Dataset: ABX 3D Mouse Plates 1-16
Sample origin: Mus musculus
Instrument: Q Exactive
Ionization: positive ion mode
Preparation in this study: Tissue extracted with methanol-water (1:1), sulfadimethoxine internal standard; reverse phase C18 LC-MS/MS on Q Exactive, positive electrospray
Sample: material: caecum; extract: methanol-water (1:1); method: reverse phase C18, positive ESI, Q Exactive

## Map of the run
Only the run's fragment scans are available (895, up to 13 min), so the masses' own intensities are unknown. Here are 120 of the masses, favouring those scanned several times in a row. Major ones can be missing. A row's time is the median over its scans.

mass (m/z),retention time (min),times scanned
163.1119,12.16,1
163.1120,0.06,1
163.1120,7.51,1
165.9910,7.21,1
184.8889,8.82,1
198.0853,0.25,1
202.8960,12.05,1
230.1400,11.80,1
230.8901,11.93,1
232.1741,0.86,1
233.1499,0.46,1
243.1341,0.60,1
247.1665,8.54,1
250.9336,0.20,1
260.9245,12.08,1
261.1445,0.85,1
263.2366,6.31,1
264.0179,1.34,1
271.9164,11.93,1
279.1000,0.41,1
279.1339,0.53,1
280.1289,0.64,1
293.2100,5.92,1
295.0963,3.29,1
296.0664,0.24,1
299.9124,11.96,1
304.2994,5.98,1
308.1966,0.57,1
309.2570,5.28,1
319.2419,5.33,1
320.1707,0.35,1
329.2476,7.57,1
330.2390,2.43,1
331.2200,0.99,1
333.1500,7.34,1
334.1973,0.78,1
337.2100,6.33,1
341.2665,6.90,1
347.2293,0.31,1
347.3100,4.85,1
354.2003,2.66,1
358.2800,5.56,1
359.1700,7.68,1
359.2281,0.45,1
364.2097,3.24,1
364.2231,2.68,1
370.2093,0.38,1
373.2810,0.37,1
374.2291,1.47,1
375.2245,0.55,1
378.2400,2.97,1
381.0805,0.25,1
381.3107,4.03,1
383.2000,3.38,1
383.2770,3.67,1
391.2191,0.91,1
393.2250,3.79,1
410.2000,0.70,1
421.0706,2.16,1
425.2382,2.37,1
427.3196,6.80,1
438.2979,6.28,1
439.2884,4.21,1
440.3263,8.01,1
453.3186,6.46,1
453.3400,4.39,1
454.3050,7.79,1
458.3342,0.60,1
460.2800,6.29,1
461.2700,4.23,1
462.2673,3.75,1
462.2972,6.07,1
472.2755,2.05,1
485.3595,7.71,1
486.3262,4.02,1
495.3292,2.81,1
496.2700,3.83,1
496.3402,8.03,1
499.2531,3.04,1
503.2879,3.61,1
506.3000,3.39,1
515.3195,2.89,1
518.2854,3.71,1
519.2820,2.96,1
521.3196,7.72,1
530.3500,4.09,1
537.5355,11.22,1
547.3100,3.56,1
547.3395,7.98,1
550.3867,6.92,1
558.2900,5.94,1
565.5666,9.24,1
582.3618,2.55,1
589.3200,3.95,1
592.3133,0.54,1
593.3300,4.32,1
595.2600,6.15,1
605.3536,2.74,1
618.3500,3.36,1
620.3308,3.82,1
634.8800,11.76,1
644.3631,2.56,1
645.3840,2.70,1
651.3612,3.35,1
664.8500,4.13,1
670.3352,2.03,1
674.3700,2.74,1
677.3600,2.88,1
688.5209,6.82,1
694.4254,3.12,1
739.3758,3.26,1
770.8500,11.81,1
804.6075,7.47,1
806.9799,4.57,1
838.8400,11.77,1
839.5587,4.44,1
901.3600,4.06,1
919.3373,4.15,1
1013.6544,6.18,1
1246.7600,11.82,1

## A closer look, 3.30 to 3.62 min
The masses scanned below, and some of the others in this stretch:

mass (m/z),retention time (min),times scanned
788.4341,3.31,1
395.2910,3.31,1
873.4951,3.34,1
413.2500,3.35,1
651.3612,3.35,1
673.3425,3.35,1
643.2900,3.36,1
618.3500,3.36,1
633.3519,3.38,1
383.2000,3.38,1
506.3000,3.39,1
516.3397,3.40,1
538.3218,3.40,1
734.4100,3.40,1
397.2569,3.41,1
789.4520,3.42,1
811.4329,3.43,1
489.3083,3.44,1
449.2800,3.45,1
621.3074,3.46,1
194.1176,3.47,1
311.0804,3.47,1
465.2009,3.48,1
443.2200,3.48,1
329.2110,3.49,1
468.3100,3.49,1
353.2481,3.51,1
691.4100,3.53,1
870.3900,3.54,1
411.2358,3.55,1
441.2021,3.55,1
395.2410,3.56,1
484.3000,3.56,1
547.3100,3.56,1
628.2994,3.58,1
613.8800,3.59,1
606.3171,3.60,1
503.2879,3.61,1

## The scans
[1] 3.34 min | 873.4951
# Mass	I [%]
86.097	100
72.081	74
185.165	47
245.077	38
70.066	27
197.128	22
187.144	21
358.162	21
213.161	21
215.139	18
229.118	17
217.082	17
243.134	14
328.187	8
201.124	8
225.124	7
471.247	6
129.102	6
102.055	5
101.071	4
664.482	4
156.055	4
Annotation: Best ion formula, uncertain: C39H69N8O14+.
Annotated peaks:
- 70.066: C4H8N+
- 72.081: C4H10N+
- 86.097: C5H12N+
- 101.071: C4H9N2O+
- 102.055: C4H8NO2+
- 129.102: C6H13N2O+
- 185.165: C10H21N2O+
- 187.144: C9H19N2O2+
- 197.128: C10H17N2O2+
- 201.124: C9H17N2O3+
- 213.161: C11H21N2O2+
- 215.139: C10H19N2O3+
- 217.082: C8H13N2O5+
- 225.124: C11H17N2O3+
- 229.118: C10H17N2O4+
- 243.134: C11H19N2O4+
- 245.077: C9H13N2O6+
- 328.187: C15H26N3O5+

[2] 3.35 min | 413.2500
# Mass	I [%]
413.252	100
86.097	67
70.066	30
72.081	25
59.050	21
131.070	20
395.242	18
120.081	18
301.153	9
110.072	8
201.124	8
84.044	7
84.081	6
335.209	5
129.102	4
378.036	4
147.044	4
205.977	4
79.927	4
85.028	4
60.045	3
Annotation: Small ions: 131.070 C6H11O3+, 120.081 C8H10N+, 86.097 C5H12N+, 85.028 C4H5O2+, 84.081 C5H10N+, 84.044 C4H6NO+, 72.081 C4H10N+, 70.066 C4H8N+, 59.050 C3H7O+.

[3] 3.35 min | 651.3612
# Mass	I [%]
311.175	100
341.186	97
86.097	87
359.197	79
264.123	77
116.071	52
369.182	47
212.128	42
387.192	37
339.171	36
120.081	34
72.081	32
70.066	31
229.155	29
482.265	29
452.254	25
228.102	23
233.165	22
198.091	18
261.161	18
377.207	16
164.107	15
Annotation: Best ion formula, uncertain: C32H51N4O10+.
Annotated peaks:
- 70.066: C4H8N+
- 72.081: C4H10N+
- 86.097: C5H12N+
- 116.071: C5H10NO2+
- 120.081: C8H10N+
- 164.107: C10H14NO+
- 198.091: C13H12NO+
- 212.128: C11H18NO3+
- 228.102: C14H14NO2+
- 229.155: C11H21N2O3+
- 233.165: C14H21N2O+
- 261.161: C15H21N2O2+
- 264.123: C14H18NO4+
- 311.175: C19H23N2O2+
- 339.171: C20H23N2O3+
- 341.186: C20H25N2O3+
- 359.197: C20H27N2O4+
- 369.182: C21H25N2O4+
- 377.207: C20H29N2O5+
- 387.192: C21H27N2O5+

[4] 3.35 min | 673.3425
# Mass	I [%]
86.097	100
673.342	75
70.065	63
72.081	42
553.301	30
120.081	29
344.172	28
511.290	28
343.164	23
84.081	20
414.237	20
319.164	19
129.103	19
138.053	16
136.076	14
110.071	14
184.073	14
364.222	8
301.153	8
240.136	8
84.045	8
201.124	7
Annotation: Best ion formula, uncertain: C32H50N4NaO10+.
Annotated peaks:
- 70.065: C4H8N+
- 72.081: C4H10N+
- 84.045: C4H6NO+
- 84.081: C5H10N+
- 86.097: C5H12N+
- 110.071: C5H8N3+
- 120.081: C8H10N+
- 129.103: C6H13N2O+
- 136.076: C8H10NO+
- 138.053: C5H9NNaO2+
- 201.124: C9H17N2O3+
- 240.136: C14H19NNaO+
- 301.153: C15H22N2NaO3+
- 344.172: C16H26NO7+
- 414.237: C21H33N3NaO4+
- 673.342: C32H50N4NaO10+ precursor

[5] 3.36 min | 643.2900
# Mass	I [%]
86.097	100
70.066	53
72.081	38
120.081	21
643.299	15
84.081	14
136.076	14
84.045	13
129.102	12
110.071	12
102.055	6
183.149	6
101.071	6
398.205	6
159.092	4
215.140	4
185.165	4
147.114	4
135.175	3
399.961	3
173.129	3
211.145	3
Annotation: Small ions: 136.076 C8H10NO+, 120.081 C8H10N+, 110.071 C5H8N3+, 102.055 C4H8NO2+, 101.071 C4H9N2O+, 86.097 C5H12N+, 84.081 C5H10N+, 84.045 C4H6NO+, 72.081 C4H10N+, 70.066 C4H8N+.

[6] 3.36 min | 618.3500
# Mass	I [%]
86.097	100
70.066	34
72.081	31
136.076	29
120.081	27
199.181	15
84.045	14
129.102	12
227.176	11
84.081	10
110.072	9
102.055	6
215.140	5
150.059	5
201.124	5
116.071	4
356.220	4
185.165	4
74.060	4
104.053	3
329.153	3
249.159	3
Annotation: Likely formula C31H47N5O8 ([M+H]+, ion C31H48N5O8+). Class: Polypeptides. This scan alone may not settle the call.
Annotated peaks:
- 70.066: C4H8N+
- 72.081: C4H10N+
- 84.045: C4H6NO+
- 84.081: C5H10N+
- 86.097: C5H12N+
- 102.055: C4H8NO2+
- 110.072: C5H8N3+
- 120.081: C8H10N+
- 129.102: C6H13N2O+
- 136.076: C8H10NO+
- 199.181: C11H23N2O+
- 201.124: C9H17N2O3+
- 215.140: C10H19N2O3+
- 227.176: C12H23N2O2+
Structure candidates for C31H47N5O8 [M+H]+, most likely first:
- CCC(C)C(NC(=O)C(N)CCC(=O)O)C(=O)NC(CC(C)C)C(=O)N1CCCC1C(=O)NC(Cc1ccccc1)C(=O)O (in silico) (6%)
- CCC(C)C(NC(=O)C(N)CCC(=O)O)C(=O)NC(C(=O)N1CCCC1C(=O)NC(Cc1ccccc1)C(=O)O)C(C)CC (in silico) (5%)
- none of these (89%)

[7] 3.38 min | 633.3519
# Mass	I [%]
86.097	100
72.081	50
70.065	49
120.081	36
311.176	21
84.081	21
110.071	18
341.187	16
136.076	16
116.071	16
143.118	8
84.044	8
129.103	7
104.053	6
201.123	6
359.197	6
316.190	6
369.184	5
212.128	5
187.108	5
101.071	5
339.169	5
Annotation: Small ions: 143.118 C7H15N2O+, 136.076 C8H10NO+, 129.103 C6H13N2O+, 120.081 C8H10N+, 116.071 C5H10NO2+, 110.071 C5H8N3+, 86.097 C5H12N+, 84.081 C5H10N+, 84.044 C4H6NO+, 72.081 C4H10N+, 70.065 C4H8N+.

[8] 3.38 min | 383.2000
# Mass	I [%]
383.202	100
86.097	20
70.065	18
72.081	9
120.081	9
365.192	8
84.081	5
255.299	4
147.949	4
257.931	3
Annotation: Small ions: 120.081 C8H10N+, 86.097 C5H12N+, 84.081 C5H10N+, 72.081 C4H10N+, 70.065 C4H8N+.

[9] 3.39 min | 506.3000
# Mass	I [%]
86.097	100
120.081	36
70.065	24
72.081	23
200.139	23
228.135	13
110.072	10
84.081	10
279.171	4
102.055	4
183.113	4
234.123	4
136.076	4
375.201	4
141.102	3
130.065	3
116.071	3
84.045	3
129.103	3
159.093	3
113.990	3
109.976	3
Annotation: Likely formula C25H39N5O6 ([M+H]+, ion C25H40N5O6+).
Annotated peaks:
- 70.065: C4H8N+
- 72.081: C4H10N+
- 84.081: C5H10N+
- 86.097: C5H12N+
- 102.055: C4H8NO2+
- 110.072: C5H8N3+
- 120.081: C8H10N+
- 183.113: C9H15N2O2+
- 200.139: C9H18N3O2+
- 228.135: C10H18N3O3+
- 279.171: C15H23N2O3+

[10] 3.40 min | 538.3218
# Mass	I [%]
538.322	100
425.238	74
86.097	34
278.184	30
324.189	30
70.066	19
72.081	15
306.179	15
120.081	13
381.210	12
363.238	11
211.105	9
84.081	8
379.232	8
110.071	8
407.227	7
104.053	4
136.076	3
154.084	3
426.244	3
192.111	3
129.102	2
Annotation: Likely formula C24H45N5O7 ([M+Na]+, ion C24H45N5NaO7+).
Annotated peaks:
- 70.066: C4H8N+
- 72.081: C4H10N+
- 84.081: C5H10N+
- 86.097: C5H12N+
- 110.071: C5H8N3+
- 120.081: C8H10N+
- 136.076: C8H10NO+
- 211.105: C8H16N2NaO3+
- 379.232: C17H32N4NaO4+
- 381.210: C16H30N4NaO5+
- 407.227: C18H32N4NaO5+
- 425.238: C18H34N4NaO6+
- 538.322: C24H45N5NaO7+ precursor

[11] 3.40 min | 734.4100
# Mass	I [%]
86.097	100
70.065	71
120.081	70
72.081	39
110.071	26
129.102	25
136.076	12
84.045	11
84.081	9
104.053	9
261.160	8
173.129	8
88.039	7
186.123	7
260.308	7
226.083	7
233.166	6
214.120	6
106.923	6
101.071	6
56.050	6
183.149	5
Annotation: Best ion formula, uncertain: C35H56N7O10+.
Annotated peaks:
- 56.050: C3H6N+
- 70.065: C4H8N+
- 72.081: C4H10N+
- 84.045: C4H6NO+
- 84.081: C5H10N+
- 86.097: C5H12N+
- 88.039: C3H6NO2+
- 101.071: C4H9N2O+
- 110.071: C5H8N3+
- 120.081: C8H10N+
- 129.102: C6H13N2O+
- 136.076: C8H10NO+
- 173.129: C8H17N2O2+
- 183.149: C10H19N2O+
- 214.120: C9H16N3O3+
- 233.166: C14H21N2O+
- 261.160: C15H21N2O2+

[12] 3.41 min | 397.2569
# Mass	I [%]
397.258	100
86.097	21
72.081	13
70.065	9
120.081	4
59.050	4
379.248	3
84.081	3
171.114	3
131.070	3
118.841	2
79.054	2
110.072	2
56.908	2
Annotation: Small ions: 120.081 C8H10N+, 86.097 C5H12N+, 84.081 C5H10N+, 79.054 C6H7+, 72.081 C4H10N+, 70.065 C4H8N+, 59.050 C3H7O+.

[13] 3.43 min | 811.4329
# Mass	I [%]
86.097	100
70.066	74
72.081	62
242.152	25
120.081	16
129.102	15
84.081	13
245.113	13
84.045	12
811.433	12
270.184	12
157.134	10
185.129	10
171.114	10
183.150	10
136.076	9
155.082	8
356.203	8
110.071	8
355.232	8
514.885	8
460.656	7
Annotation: Likely formula C38H60N8O10 ([M+Na]+, ion C38H60N8NaO10+). Another ion of the same compound would help confirm this.
Annotated peaks:
- 70.066: C4H8N+
- 72.081: C4H10N+
- 84.045: C4H6NO+
- 84.081: C5H10N+
- 86.097: C5H12N+
- 110.071: C5H8N3+
- 120.081: C8H10N+
- 129.102: C6H13N2O+
- 136.076: C8H10NO+
- 155.082: C7H11N2O2+
- 157.134: C8H17N2O+
- 183.150: C10H19N2O+
- 185.129: C9H17N2O2+
- 242.152: C14H21NNaO+
- 270.184: C16H25NNaO+
- 811.433: C38H60N8NaO10+ precursor

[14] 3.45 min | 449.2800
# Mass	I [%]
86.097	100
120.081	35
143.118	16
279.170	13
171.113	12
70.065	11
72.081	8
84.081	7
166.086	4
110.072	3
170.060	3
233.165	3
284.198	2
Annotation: Candidate ion formulas, none certain: C28H37N2O3+ 0.62. Top candidate: [M+H]+ of C28H36N2O3. Under C28H37N2O3+: assigned product ions: 279.170 C15H23N2O3+, 171.113 C8H15N2O2+, 143.118 C7H15N2O+, 120.081 C8H10N+, 86.097 C5H12N+, 84.081 C5H10N+, 72.081 C4H10N+, 70.065 C4H8N+.

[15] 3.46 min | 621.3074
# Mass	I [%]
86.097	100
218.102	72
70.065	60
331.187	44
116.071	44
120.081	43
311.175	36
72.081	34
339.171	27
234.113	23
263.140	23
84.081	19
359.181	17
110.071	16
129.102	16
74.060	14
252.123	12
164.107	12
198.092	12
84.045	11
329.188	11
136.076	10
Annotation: Small ions: 164.107 C10H14NO+, 129.102 C6H13N2O+, 120.081 C8H10N+, 116.071 C5H10NO2+, 110.071 C5H8N3+, 86.097 C5H12N+, 84.081 C5H10N+, 84.045 C4H6NO+, 74.060 C3H8NO+, 72.081 C4H10N+, 70.065 C4H8N+.

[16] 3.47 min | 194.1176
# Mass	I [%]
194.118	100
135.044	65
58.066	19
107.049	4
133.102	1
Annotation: Tentatively (4-carboxyphenyl)methyl-trimethylazanium, C[N+](C)(C)Cc1ccc(C(=O)O)cc1 (C11H16NO2, [M]+).
Annotated peaks:
- 58.066: C3H8N+
- 107.049: C7H7O+ (C4H9NO lost)
- 135.044: C8H7O2+ (C3H9N lost)
- 194.118: C11H16NO2+ precursor
Structure candidates for C11H16NO2 [M]+, most likely first:
- (4-carboxyphenyl)methyl-trimethylazanium, C[N+](C)(C)Cc1ccc(C(=O)O)cc1 (58%)
- (3-carboxyphenyl)methyl-trimethylazanium, C[N+](C)(C)Cc1cccc(C(=O)O)c1 (6%)
- none of these (36%)

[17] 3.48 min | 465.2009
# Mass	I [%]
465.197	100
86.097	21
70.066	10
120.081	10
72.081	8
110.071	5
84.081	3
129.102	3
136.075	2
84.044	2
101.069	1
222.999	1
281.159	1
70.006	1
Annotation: Likely formula C24H30N2O6 ([M+Na]+, ion C24H30N2NaO6+). Another ion of the same compound would help confirm this.
Annotated peaks:
- 70.066: C4H8N+
- 72.081: C4H10N+
- 84.044: C4H6NO+
- 84.081: C5H10N+
- 86.097: C5H12N+
- 120.081: C8H10N+
- 129.102: C6H13N2O+
- 136.075: C8H10NO+
- 465.197: C24H30N2NaO6+ precursor

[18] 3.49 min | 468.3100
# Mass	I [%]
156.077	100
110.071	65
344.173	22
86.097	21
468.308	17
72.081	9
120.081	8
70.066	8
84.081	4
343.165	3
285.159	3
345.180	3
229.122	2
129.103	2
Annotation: Small ions: 156.077 C6H10N3O2+, 120.081 C8H10N+, 110.071 C5H8N3+, 86.097 C5H12N+, 72.081 C4H10N+, 70.066 C4H8N+.

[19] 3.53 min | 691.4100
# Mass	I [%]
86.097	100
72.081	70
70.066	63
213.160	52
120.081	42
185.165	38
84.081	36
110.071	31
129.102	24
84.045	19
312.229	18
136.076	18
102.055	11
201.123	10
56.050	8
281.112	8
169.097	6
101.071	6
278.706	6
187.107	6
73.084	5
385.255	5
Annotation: Small ions: 136.076 C8H10NO+, 120.081 C8H10N+, 110.071 C5H8N3+, 102.055 C4H8NO2+, 101.071 C4H9N2O+, 86.097 C5H12N+, 84.081 C5H10N+, 84.045 C4H6NO+, 72.081 C4H10N+, 70.066 C4H8N+, 56.050 C3H6N+.

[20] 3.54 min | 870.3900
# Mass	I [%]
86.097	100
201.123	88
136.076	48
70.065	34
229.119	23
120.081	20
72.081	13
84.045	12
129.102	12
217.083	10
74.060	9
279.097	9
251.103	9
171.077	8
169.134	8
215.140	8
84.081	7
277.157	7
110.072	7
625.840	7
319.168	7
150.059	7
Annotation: Best ion formula, uncertain: C38H60N7O14S+.
Annotated peaks:
- 70.065: C4H8N+
- 72.081: C4H10N+
- 74.060: C3H8NO+
- 84.045: C4H6NO+
- 84.081: C5H10N+
- 86.097: C5H12N+
- 110.072: C5H8N3+
- 120.081: C8H10N+
- 129.102: C6H13N2O+
- 136.076: C8H10NO+
- 150.059: C5H12NO2S+
- 169.134: C9H17N2O+
- 171.077: C7H11N2O3+
- 201.123: C9H17N2O3+
- 215.140: C10H19N2O3+
- 251.103: C12H15N2O4+
- 279.097: C13H15N2O5+

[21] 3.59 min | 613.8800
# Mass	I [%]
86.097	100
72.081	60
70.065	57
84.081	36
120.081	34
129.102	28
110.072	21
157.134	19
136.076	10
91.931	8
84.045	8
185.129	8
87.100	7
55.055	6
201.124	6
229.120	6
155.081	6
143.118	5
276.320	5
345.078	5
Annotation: Small ions: 157.134 C8H17N2O+, 143.118 C7H15N2O+, 129.102 C6H13N2O+, 120.081 C8H10N+, 86.097 C5H12N+, 84.081 C5H10N+, 84.045 C4H6NO+, 72.081 C4H10N+, 70.065 C4H8N+, 55.055 C4H7+.

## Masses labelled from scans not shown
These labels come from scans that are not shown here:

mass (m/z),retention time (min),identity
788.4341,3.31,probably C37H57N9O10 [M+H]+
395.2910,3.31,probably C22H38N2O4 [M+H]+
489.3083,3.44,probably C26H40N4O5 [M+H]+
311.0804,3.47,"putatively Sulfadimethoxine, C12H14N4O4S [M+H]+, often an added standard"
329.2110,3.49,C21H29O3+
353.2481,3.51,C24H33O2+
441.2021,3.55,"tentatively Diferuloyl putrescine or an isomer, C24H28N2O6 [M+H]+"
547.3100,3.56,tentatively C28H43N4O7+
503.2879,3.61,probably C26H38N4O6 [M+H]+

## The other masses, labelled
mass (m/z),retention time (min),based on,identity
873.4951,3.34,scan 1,tentatively C39H69N8O14+
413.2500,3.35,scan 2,unlabelled
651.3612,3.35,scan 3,tentatively C32H51N4O10+
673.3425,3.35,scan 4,tentatively C32H50N4NaO10+
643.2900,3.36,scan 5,unlabelled
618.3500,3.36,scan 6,probably C31H47N5O8 [M+H]+
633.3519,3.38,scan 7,unlabelled
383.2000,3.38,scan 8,unlabelled
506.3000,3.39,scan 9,probably C25H39N5O6 [M+H]+
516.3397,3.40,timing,probably [M+H]+ of the molecule that gives 538.3218 (C24H45N5O7)
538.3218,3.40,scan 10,probably C24H45N5O7 [M+Na]+
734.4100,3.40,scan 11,tentatively C35H56N7O10+
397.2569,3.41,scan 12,unlabelled
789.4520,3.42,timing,probably [M+H]+ of the molecule that gives 811.4329 (C38H60N8O10)
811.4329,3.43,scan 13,probably C38H60N8O10 [M+Na]+
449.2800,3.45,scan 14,unlabelled
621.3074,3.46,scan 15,unlabelled
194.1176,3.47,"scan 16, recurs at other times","tentatively (4-carboxyphenyl)methyl-trimethylazanium, C11H16NO2 [M]+, usually a lab contaminant (perhaps background, or a peak's tail)"
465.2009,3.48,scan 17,probably C24H30N2O6 [M+Na]+
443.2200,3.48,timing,probably [M+H]+ of the molecule that gives 465.2009 (C24H30N2O6)
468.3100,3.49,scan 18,unlabelled
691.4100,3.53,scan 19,unlabelled
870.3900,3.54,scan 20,tentatively C38H60N7O14S+
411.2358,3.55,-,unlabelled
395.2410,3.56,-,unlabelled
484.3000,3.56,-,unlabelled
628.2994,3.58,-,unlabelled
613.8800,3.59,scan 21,unlabelled
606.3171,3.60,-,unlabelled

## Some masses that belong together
- At 3.40 min, 2 masses probably come from one molecule, C24H45N5O7: 538.3218 [M+Na]+ and 516.3397 [M+H]+.
- At 3.43 min, 2 masses probably come from one molecule, C38H60N8O10: 811.4329 [M+Na]+ and 789.4520 [M+H]+.
- At 3.48 min, 2 masses probably come from one molecule, C24H30N2O6: 465.2009 [M+Na]+ and 443.2200 [M+H]+.